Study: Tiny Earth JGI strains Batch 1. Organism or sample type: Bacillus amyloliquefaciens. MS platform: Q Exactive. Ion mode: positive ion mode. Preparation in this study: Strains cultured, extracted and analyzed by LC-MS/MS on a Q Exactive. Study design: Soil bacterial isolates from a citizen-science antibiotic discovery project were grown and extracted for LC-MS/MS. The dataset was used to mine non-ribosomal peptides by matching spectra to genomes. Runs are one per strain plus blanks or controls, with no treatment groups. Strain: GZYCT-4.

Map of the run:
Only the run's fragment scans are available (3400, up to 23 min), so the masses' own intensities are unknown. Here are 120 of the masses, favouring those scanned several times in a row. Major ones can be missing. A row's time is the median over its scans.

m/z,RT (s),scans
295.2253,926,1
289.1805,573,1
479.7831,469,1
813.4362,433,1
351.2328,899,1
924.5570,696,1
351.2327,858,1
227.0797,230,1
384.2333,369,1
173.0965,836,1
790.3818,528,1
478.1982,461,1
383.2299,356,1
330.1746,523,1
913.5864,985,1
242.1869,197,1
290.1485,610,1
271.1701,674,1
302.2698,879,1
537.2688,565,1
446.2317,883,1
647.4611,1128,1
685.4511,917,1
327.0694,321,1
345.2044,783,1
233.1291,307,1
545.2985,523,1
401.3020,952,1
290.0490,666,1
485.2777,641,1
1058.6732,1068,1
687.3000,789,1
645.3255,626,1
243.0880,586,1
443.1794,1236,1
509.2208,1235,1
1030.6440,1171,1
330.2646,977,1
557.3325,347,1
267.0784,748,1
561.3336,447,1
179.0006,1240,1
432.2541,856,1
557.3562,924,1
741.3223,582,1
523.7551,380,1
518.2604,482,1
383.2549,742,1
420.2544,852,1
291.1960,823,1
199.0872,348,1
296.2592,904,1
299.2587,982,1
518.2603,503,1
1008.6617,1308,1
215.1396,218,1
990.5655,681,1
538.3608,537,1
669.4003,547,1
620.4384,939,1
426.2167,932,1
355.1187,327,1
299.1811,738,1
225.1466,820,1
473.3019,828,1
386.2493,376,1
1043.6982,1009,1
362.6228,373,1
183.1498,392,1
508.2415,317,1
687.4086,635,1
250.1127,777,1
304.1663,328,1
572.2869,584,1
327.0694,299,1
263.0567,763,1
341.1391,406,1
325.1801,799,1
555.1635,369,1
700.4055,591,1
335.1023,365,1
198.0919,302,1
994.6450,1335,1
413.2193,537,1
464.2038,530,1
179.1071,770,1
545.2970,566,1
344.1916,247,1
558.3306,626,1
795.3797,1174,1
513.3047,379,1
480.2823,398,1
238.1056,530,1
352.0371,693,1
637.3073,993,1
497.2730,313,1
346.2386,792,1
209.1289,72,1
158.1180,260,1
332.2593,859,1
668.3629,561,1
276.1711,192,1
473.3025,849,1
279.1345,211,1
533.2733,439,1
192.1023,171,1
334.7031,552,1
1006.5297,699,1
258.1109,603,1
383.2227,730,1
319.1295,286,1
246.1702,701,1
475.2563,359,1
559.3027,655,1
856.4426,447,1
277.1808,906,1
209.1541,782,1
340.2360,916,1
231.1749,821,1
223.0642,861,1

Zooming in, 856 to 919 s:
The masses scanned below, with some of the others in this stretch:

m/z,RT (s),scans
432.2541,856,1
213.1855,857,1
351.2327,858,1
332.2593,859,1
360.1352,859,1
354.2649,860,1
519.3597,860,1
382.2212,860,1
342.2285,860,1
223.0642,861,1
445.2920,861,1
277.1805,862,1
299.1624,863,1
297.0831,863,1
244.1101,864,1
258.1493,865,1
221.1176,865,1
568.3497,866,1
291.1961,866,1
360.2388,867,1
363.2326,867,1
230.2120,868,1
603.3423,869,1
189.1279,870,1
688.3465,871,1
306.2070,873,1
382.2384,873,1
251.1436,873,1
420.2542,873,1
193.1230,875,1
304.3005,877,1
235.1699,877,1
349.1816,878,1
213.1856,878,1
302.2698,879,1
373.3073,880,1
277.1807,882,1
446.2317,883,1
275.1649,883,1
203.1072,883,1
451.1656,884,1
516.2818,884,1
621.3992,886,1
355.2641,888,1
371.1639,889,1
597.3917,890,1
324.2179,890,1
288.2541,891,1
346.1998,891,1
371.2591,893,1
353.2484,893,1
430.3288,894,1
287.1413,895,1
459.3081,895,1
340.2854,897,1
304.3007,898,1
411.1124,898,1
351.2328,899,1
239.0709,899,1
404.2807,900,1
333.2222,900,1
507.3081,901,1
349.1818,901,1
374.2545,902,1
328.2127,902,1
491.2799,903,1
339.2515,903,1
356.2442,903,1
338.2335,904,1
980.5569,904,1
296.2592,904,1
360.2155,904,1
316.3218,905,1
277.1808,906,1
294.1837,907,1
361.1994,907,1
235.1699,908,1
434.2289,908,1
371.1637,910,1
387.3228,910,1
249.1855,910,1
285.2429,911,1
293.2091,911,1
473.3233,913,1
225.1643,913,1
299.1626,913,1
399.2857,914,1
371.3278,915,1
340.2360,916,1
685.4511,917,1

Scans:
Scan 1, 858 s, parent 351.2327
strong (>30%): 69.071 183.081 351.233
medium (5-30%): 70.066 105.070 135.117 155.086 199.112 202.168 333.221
Fragments with one fitting formula: 155.086 C12H11+, 135.117 C10H15+, 105.070 C8H9+.

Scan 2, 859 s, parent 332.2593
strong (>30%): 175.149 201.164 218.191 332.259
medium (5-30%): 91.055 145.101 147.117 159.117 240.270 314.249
Ion formula C21H34NO2+; adduct and structure open. Estimated probability 0.99.
Peak formulas, by exact mass:
91.055 C7H7+
145.101 C11H13+
147.117 C11H15+
159.117 C12H15+
175.149 C13H19+
201.164 C15H21+
218.191 C15H24N+
314.249 C21H32NO+ (loss of H2O)
332.259 precursor

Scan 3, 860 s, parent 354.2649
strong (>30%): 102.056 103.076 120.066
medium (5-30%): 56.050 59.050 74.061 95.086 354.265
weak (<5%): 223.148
Likely formula C20H35NO4 ([M+H]+, ion C20H36NO4+). Estimated probability 0.86.
Peak formulas, by exact mass:
56.050 C3H6N+
59.050 C3H7O+
74.061 C3H8NO+
95.086 C7H11+
102.056 C4H8NO2+
103.076 C5H11O2+
120.066 C4H10NO3+
223.148 C17H19+
354.265 precursor

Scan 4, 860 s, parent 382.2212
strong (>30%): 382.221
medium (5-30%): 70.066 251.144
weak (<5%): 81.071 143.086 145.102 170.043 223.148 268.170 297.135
Ion formula C18H33NNaO6+; adduct and structure open. This ion alone may not settle the call. Estimated probability 0.97.
Peak formulas, by exact mass:
70.066 C4H8N+
81.071 C6H9+
143.086 C11H11+
145.102 C11H13+
170.043 C5H9NNaO4+
223.148 C17H19+
382.221 precursor

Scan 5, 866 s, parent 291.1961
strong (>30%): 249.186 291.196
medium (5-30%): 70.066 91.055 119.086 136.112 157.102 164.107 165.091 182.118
Precursor loses C2H2O to 249.186. Fragments with one fitting formula: 157.102 C12H13+, 119.086 C9H11+, 91.055 C7H7+.

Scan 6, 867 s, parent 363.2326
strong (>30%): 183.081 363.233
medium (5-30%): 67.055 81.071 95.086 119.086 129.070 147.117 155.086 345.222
Ion formula probably C25H31O2+. Estimated probability 0.78.
Peak formulas, by exact mass:
67.055 C5H7+
81.071 C6H9+
95.086 C7H11+
119.086 C9H11+
129.070 C10H9+
147.117 C11H15+
155.086 C12H11+
183.081 C13H11O+
345.222 C25H29O+ (loss of H2O)
363.233 precursor

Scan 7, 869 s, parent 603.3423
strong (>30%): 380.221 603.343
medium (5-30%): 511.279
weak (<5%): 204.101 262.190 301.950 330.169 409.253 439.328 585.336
Ion formula probably C34H48N2NaO6+. Estimated probability 0.63.
Peak formulas, by exact mass:
204.101 C10H15NNaO2+
330.169 C17H25NNaO4+
380.221 C22H31NNaO3+
511.279 C27H40N2NaO6+ (loss of C7H8)
603.343 precursor

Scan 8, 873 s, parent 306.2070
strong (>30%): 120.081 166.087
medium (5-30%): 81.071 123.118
Likely formula C18H27NO3 ([M+H]+, ion C18H28NO3+). Estimated probability 0.98. Likely class: Carboxylic acids and derivatives.
Peak formulas, by exact mass:
81.071 C6H9+
120.081 C8H10N+
123.118 C9H15+
166.087 C9H12NO2+
Structure candidates for C18H27NO3 [M+H]+, most likely first:
Phe-C9:0, CCCCCCCCC(=O)NC(Cc1ccccc1)C(=O)O (0.29)
not listed (0.71)

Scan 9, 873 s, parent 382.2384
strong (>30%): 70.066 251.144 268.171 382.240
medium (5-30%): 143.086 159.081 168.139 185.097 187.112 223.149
Ion formula C24H32NO3+; adduct and structure open. Estimated probability 0.96.
Peak formulas, by exact mass:
70.066 C4H8N+
143.086 C11H11+
159.081 C11H11O+
168.139 C10H18NO+
185.097 C13H13O+
187.112 C13H15O+
223.149 C17H19+
251.144 C18H19O+
268.171 C18H22NO+
382.240 precursor

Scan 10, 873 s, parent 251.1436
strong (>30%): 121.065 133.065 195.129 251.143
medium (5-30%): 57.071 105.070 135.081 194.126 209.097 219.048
Precursor loses C3H6 to 209.097. Fragments with one fitting formula: 121.065 C8H9O+, 105.070 C8H9+.

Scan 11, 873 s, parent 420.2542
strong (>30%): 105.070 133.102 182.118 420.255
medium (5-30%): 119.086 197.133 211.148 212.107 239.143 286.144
Ion formula C27H34NO3+; adduct and structure open. Estimated probability 0.95.
Peak formulas, by exact mass:
105.070 C8H9+
119.086 C9H11+
133.102 C10H13+
182.118 C10H16NO2+
197.133 C15H17+
211.148 C16H19+
212.107 C14H14NO+
239.143 C17H19O+
286.144 C17H20NO3+
420.255 precursor

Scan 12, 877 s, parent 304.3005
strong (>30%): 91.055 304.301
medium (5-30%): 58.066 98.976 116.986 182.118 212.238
[M]+ of C21H38N: Benzododecinium, CCCCCCCCCCCC[N+](C)(C)Cc1ccccc1, or an isomer much like it. Estimated probability 0.95.
Peak formulas, by exact mass:
58.066 C3H8N+
91.055 C7H7+
212.238 C14H30N+ (loss of C7H8)
304.301 precursor

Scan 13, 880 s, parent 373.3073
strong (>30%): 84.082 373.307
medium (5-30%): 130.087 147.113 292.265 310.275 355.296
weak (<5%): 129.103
Likely formula C20H40N2O4 ([M+H]+, ion C20H41N2O4+). Estimated probability 0.97.
Peak formulas, by exact mass:
84.082 C5H10N+
129.103 C6H13N2O+
130.087 C6H12NO2+
147.113 C6H15N2O2+
292.265 C19H34NO+
310.275 C19H36NO2+ (loss of CH5NO2)
355.296 C20H39N2O3+ (loss of H2O)
373.307 precursor

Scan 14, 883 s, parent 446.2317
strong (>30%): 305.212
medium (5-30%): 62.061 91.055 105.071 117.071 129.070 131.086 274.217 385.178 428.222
lysophosphatidylethanolamine; LPE 16:4; C21H36NO7P; [M+H]+.
Peak formulas, by exact mass:
62.061 C2H8NO+
91.055 C7H7+
105.071 C8H9+
117.071 C9H9+
129.070 C10H9+
131.086 C10H11+
274.217 C18H28NO+
305.212 C19H29O3+
385.178 C19H30O6P+ (loss of C2H7NO)
428.222 C21H35NO6P+ (loss of H2O)

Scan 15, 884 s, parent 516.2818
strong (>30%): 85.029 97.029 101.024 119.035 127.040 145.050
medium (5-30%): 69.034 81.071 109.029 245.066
Likely formula C25H38O10 ([M+NH4]+, ion C25H42NO10+). Estimated probability 0.99.
Peak formulas, by exact mass:
69.034 C4H5O+
81.071 C6H9+
85.029 C4H5O2+
97.029 C5H5O2+
101.024 C4H5O3+
109.029 C6H5O2+
119.035 C4H7O4+
127.040 C6H7O3+
145.050 C6H9O4+
245.066 C10H13O7+

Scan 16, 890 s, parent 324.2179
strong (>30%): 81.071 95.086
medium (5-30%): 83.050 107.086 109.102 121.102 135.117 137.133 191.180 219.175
Ion formula C18H30NO4+; adduct and structure open. Estimated probability 1.00.
Peak formulas, by exact mass:
81.071 C6H9+
83.050 C5H7O+
95.086 C7H11+
107.086 C8H11+
109.102 C8H13+
121.102 C9H13+
135.117 C10H15+
137.133 C10H17+
191.180 C14H23+
219.175 C15H23O+

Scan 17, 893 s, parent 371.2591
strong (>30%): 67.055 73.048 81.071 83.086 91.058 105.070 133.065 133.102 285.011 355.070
Ion formula C24H35O3+; adduct and structure open. Estimated probability 1.00.
Peak formulas, by exact mass:
67.055 C5H7+
81.071 C6H9+
83.086 C6H11+
105.070 C8H9+
133.065 C9H9O+
133.102 C10H13+

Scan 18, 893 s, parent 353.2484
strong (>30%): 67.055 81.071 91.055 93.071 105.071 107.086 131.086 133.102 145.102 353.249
Ion formula probably C24H33O2+. Estimated probability 0.81.
Peak formulas, by exact mass:
67.055 C5H7+
81.071 C6H9+
91.055 C7H7+
93.071 C7H9+
105.071 C8H9+
107.086 C8H11+
131.086 C10H11+
133.102 C10H13+
145.102 C11H13+
353.249 precursor

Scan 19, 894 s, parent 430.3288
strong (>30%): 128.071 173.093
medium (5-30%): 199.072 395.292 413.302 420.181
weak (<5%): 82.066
Ion formula C22H44N3O5+; adduct and structure open. Estimated probability 0.95. Likely class: Carboxylic acids and derivatives.
Peak formulas, by exact mass:
82.066 C5H8N+
128.071 C6H10NO2+
173.093 C7H13N2O3+
199.072 C8H11N2O4+
395.292 C22H39N2O4+ (loss of H2O + NH3)
413.302 C22H41N2O5+ (loss of NH3)

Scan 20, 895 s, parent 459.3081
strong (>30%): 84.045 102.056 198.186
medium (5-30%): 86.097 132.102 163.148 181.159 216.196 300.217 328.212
Likely formula C23H42N2O7 ([M+H]+, ion C23H43N2O7+). Estimated probability 1.00. Likely class: Carboxylic acids and derivatives.
Peak formulas, by exact mass:
84.045 C4H6NO+
86.097 C5H12N+
102.056 C4H8NO2+
132.102 C6H14NO2+
163.148 C12H19+
181.159 C12H21O+
198.186 C12H24NO+
216.196 C12H26NO2+
300.217 C16H30NO4+
328.212 C17H30NO5+

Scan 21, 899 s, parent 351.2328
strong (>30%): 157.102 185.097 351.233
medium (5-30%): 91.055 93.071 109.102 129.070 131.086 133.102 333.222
Ion formula C24H31O2+; adduct and structure open. Estimated probability 1.00.
Peak formulas, by exact mass:
91.055 C7H7+
93.071 C7H9+
109.102 C8H13+
129.070 C10H9+
131.086 C10H11+
133.102 C10H13+
157.102 C12H13+
185.097 C13H13O+
333.222 C24H29O+ (loss of H2O)
351.233 precursor

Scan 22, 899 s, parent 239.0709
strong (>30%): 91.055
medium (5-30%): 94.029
Fragments with one fitting formula: 91.055 C7H7+. Possible markers: 91.055 (benzyl or tropylium). Formula candidates: C15H11O3+ 0.64.

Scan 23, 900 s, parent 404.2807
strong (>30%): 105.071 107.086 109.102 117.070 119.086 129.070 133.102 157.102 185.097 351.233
Ion formula C24H38NO4+; adduct and structure open. Estimated probability 1.00.
Peak formulas, by exact mass:
105.071 C8H9+
107.086 C8H11+
109.102 C8H13+
117.070 C9H9+
119.086 C9H11+
129.070 C10H9+
133.102 C10H13+
157.102 C12H13+
185.097 C13H13O+
351.233 C24H31O2+ (loss of 2 H2O + NH3)

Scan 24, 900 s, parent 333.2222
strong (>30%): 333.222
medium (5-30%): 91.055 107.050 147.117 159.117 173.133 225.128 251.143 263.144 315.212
Ion formula C24H29O+; adduct and structure open. This ion alone may not settle the call. Estimated probability 0.98.
Peak formulas, by exact mass:
91.055 C7H7+
107.050 C7H7O+
147.117 C11H15+
159.117 C12H15+
173.133 C13H17+
225.128 C16H17O+
251.143 C18H19O+ (loss of C6H10)
263.144 C19H19O+ (loss of C5H10)
315.212 C24H27+ (loss of H2O)
333.222 precursor

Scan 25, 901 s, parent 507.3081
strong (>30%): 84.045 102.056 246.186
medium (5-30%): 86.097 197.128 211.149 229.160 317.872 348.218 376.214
Likely formula C27H42N2O7 ([M+H]+, ion C27H43N2O7+). Estimated probability 0.70.
Peak formulas, by exact mass:
84.045 C4H6NO+
86.097 C5H12N+
102.056 C4H8NO2+
211.149 C16H19+
229.160 C16H21O+
246.186 C16H24NO+
348.218 C20H30NO4+
376.214 C21H30NO5+

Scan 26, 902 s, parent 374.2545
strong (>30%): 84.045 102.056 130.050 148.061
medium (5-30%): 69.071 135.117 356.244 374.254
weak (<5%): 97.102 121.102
Likely formula C19H35NO6 ([M+H]+, ion C19H36NO6+). Estimated probability 1.00.
Peak formulas, by exact mass:
69.071 C5H9+
84.045 C4H6NO+
97.102 C7H13+
102.056 C4H8NO2+
121.102 C9H13+
130.050 C5H8NO3+
135.117 C10H15+
148.061 C5H10NO4+
356.244 C19H34NO5+ (loss of H2O)
374.254 precursor
Structure candidates for C19H35NO6 [M+H]+, most likely first:
3-hydroxytetradecanoyl glutamic acid, CCCCCCCCCCCC(O)CC(=O)NC(CCC(=O)O)C(=O)O (in silico) (0.12)
not listed (0.88)

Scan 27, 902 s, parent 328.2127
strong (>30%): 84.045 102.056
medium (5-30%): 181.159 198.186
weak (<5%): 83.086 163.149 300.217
Ion formula C17H30NO5+; adduct and structure open. Estimated probability 1.00.
Peak formulas, by exact mass:
83.086 C6H11+
84.045 C4H6NO+
102.056 C4H8NO2+
163.149 C12H19+
181.159 C12H21O+
198.186 C12H24NO+
300.217 C16H30NO4+ (loss of CO)

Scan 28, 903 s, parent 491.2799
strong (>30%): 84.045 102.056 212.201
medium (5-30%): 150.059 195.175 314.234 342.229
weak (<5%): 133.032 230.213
Likely formula C23H42N2O7S ([M+H]+, ion C23H43N2O7S+). Estimated probability 1.00.
Peak formulas, by exact mass:
84.045 C4H6NO+
102.056 C4H8NO2+
133.032 C5H9O2S+
150.059 C5H12NO2S+
195.175 C13H23O+
212.201 C13H26NO+
230.213 C13H28NO2+
314.234 C17H32NO4+
342.229 C18H32NO5+
Structure candidates for C23H42N2O7S [M+H]+, most likely first:
CCCCCCCCCCC(O)CC(=O)NC(CCC(=O)O)C(=O)NC(CCSC)C(=O)O (in silico) (0.15)
CCCCCCCCCCC(O)CC(=O)NC(CCSC)C(=O)NC(CCC(=O)O)C(=O)O (in silico) (0.03)
not listed (0.82)

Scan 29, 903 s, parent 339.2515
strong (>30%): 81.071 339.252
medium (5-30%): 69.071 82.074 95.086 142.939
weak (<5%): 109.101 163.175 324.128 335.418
Ion formula probably C18H36NaO4+. Estimated probability 0.59.
Peak formulas, by exact mass:
69.071 C5H9+
81.071 C6H9+
95.086 C7H11+
109.101 C8H13+
339.252 precursor
Structure candidates for C18H36O4 [M+Na]+, most likely first:
9,10-Dihydroxystearic acid, CCCCCCCCC(O)C(O)CCCCCCCC(=O)O (0.39)
not listed (0.61)

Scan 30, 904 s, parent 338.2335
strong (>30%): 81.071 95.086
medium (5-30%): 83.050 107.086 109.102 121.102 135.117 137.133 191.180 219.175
Appears at about the same time as scan 26, and the two masses fit one molecule, C19H35NO6, as [M+H]+ there and [M+H-2H2O]+ here. So this ion is probably C19H32NO4+.
Peak formulas, by exact mass:
81.071 C6H9+
83.050 C5H7O+
95.086 C7H11+
107.086 C8H11+
109.102 C8H13+
121.102 C9H13+
135.117 C10H15+
137.133 C10H17+
191.180 C14H23+
219.175 C15H23O+

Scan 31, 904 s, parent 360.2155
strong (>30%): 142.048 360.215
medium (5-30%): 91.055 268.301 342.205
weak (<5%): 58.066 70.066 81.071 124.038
Likely formula C19H31NO4 ([M+Na]+, ion C19H31NNaO4+). Estimated probability 0.96.
Peak formulas, by exact mass:
58.066 C3H8N+
70.066 C4H8N+
81.071 C6H9+
91.055 C7H7+
124.038 C4H7NNaO2+
142.048 C4H9NNaO3+
342.205 C19H29NNaO3+ (loss of H2O)
360.215 precursor

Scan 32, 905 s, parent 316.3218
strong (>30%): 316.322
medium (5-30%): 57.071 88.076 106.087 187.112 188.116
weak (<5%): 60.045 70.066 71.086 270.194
Ion formula C19H42NO2+; adduct and structure open. Estimated probability 1.00.
Peak formulas, by exact mass:
57.071 C4H9+
71.086 C5H11+
316.322 precursor

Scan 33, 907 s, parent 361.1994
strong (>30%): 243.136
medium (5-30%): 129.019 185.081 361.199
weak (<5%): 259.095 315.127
Ion formula C19H30NaO5+; adduct and structure open. This ion alone may not settle the call. Estimated probability 0.93.
Peak formulas, by exact mass:
129.019 C5H5O4+
185.081 C9H13O4+
243.136 C14H20NaO2+
259.095 C13H16NaO4+
361.199 precursor

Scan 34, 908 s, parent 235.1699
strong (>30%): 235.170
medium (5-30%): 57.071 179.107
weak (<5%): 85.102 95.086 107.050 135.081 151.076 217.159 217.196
Likely formula C15H22O2 ([M+H]+, ion C15H23O2+). Estimated probability 0.98.
Peak formulas, by exact mass:
57.071 C4H9+
85.102 C6H13+
95.086 C7H11+
107.050 C7H7O+
135.081 C9H11O+
151.076 C9H11O2+ (loss of C6H12)
179.107 C11H15O2+ (loss of C4H8)
217.159 C15H21O+ (loss of H2O)
235.170 precursor

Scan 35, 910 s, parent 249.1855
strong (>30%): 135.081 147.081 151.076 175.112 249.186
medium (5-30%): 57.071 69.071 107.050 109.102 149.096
Ion formula C16H25O2+; adduct and structure open. Estimated probability 1.00.
Peak formulas, by exact mass:
57.071 C4H9+
69.071 C5H9+
107.050 C7H7O+
109.102 C8H13+
135.081 C9H11O+
147.081 C10H11O+
149.096 C10H13O+
151.076 C9H11O2+ (loss of C7H14)
175.112 C12H15O+ (loss of C4H10O)
249.186 precursor

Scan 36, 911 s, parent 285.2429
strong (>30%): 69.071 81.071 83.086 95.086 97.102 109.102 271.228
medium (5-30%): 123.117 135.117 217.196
Likely formula C17H32O3 ([M+H]+, ion C17H33O3+). Estimated probability 0.91.
Peak formulas, by exact mass:
69.071 C5H9+
81.071 C6H9+
83.086 C6H11+
95.086 C7H11+
97.102 C7H13+
109.102 C8H13+
123.117 C9H15+
135.117 C10H15+
217.196 C16H25+
271.228 C16H31O3+ (loss of CH2)
Structure candidates for C17H32O3 [M+H]+, most likely first:
methyl 12-oxohexadecanoate, CCCCC(=O)CCCCCCCCCCC(=O)OC (0.10)
methyl 11-oxohexadecanoate, CCCCCC(=O)CCCCCCCCCC(=O)OC (0.03)
not listed (0.87)

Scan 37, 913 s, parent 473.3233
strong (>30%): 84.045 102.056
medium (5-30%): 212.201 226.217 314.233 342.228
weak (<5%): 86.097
Likely formula C24H44N2O7 ([M+H]+, ion C24H45N2O7+). Estimated probability 0.97. Likely class: Carboxylic acids and derivatives.
Peak formulas, by exact mass:
84.045 C4H6NO+
86.097 C5H12N+
102.056 C4H8NO2+
212.201 C13H26NO+
226.217 C14H28NO+
314.233 C17H32NO4+
342.228 C18H32NO5+
Structure candidates for C24H44N2O7 [M+H]+, most likely first:
CCCCCCCCCCC(O)CC(=O)NC(CCC(=O)O)C(=O)NC(CC(C)C)C(=O)O (in silico) (0.06)
CCCCCCCCCCC(O)CC(=O)NC(CCC(=O)O)C(=O)NC(C(=O)O)C(C)CC (in silico) (0.04)
not listed (0.90)

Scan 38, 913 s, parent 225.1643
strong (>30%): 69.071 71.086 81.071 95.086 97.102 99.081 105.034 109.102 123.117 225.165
Fragments with one fitting formula: 95.086 C7H11+, 81.071 C6H9+.

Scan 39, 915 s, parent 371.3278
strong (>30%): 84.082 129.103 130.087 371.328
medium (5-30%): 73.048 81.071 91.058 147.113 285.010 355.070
Level 3: C21H42N2O3 | [M+H]+ | CCCCCCCCCCCCCCC(=O)NC(CCCCN)C(=O)O or isomer Chain isomers are possible.
Peak formulas, by exact mass:
81.071 C6H9+
84.082 C5H10N+
129.103 C6H13N2O+
130.087 C6H12NO2+
147.113 C6H15N2O2+
371.328 precursor

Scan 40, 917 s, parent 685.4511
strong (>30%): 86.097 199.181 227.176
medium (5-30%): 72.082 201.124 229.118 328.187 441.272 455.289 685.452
Likely formula C33H60N6O9 ([M+H]+, ion C33H61N6O9+). Estimated probability 0.97.
Peak formulas, by exact mass:
72.082 C4H10N+
86.097 C5H12N+
199.181 C11H23N2O+
201.124 C9H17N2O3+
227.176 C12H23N2O2+
328.187 C13H24N6O4+•
441.272 C21H37N4O6+
455.289 C22H39N4O6+
685.452 precursor

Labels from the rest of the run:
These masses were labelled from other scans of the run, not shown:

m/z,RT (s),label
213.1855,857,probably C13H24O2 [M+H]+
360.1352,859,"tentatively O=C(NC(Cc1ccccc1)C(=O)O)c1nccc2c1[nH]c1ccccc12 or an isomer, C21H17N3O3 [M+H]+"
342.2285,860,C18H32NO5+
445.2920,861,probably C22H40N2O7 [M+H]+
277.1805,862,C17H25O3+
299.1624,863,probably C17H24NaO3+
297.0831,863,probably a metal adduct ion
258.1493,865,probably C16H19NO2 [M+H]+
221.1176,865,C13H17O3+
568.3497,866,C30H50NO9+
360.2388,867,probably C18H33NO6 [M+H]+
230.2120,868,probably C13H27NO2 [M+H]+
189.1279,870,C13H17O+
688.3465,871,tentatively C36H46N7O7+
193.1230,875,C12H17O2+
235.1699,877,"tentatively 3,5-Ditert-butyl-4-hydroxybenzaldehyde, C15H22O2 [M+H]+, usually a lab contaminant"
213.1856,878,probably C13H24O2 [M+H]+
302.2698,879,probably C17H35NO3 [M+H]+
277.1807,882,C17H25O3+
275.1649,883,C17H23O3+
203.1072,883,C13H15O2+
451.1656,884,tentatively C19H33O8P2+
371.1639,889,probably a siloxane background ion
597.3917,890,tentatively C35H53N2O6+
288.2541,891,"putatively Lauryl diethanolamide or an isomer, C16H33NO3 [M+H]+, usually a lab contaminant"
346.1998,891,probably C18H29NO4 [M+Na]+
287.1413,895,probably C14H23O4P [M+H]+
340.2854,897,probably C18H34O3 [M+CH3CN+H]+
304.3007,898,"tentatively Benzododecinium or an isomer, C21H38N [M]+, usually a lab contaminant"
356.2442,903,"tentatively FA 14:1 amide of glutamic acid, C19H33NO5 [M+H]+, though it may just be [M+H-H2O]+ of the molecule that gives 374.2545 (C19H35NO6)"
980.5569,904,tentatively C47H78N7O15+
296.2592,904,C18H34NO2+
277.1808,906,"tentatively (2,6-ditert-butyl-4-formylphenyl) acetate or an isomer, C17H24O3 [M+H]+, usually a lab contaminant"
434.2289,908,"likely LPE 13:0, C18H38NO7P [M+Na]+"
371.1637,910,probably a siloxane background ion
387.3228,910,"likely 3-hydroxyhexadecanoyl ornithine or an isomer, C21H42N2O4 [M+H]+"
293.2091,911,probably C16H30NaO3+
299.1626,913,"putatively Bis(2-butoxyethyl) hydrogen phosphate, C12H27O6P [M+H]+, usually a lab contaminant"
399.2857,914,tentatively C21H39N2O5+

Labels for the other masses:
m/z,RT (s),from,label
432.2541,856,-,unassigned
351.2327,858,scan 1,unassigned
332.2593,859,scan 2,C21H34NO2+
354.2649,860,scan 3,probably C20H35NO4 [M+H]+
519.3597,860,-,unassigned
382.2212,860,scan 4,probably C18H33NNaO6+
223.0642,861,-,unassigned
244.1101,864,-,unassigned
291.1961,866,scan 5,unassigned
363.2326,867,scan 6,tentatively C25H31O2+
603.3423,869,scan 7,tentatively C34H48N2NaO6+
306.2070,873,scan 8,probably C18H27NO3 [M+H]+
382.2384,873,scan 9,C24H32NO3+
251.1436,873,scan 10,unassigned
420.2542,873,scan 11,C27H34NO3+
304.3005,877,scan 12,"Benzododecinium or an isomer, C21H38N [M]+, usually a lab contaminant"
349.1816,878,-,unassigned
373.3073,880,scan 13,probably C20H40N2O4 [M+H]+
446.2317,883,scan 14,"LPE 16:4, C21H36NO7P [M+H]+"
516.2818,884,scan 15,probably C25H38O10 [M+NH4]+
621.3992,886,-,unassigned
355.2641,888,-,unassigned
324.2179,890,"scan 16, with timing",probably [M+H]+ of the molecule that gives 346.1998 (C18H29NO4)
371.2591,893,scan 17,C24H35O3+
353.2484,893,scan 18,tentatively C24H33O2+
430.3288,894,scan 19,C22H44N3O5+
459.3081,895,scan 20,probably C23H42N2O7 [M+H]+
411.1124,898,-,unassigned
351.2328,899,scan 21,C24H31O2+
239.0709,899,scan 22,unassigned
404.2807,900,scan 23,C24H38NO4+
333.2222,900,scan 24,probably C24H29O+
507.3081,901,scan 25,probably C27H42N2O7 [M+H]+
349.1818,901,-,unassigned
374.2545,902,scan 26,probably C19H35NO6 [M+H]+
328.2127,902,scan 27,C17H30NO5+
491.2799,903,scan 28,probably C23H42N2O7S [M+H]+
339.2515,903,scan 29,tentatively C18H36NaO4+
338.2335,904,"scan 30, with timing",probably [M+H]+ of the molecule that gives 360.2155 (C19H31NO4)
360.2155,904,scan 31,probably C19H31NO4 [M+Na]+
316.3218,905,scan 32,C19H42NO2+
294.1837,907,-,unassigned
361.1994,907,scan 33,probably C19H30NaO5+
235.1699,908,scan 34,probably C15H22O2 [M+H]+
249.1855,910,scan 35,C16H25O2+
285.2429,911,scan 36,probably C17H32O3 [M+H]+
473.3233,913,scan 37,probably C24H44N2O7 [M+H]+
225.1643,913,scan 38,unassigned
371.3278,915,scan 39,"tentatively CCCCCCCCCCCCCCC(=O)NC(CCCCN)C(=O)O or an isomer, C21H42N2O3 [M+H]+"
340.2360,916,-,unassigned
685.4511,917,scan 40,probably C33H60N6O9 [M+H]+

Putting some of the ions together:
- At 891 s, 2 masses probably come from one molecule, C18H29NO4: 346.1998 [M+Na]+ and 324.2179 [M+H]+.
- At 904 s, 2 masses probably come from one molecule, C19H31NO4: 360.2155 [M+Na]+ and 338.2335 [M+H]+.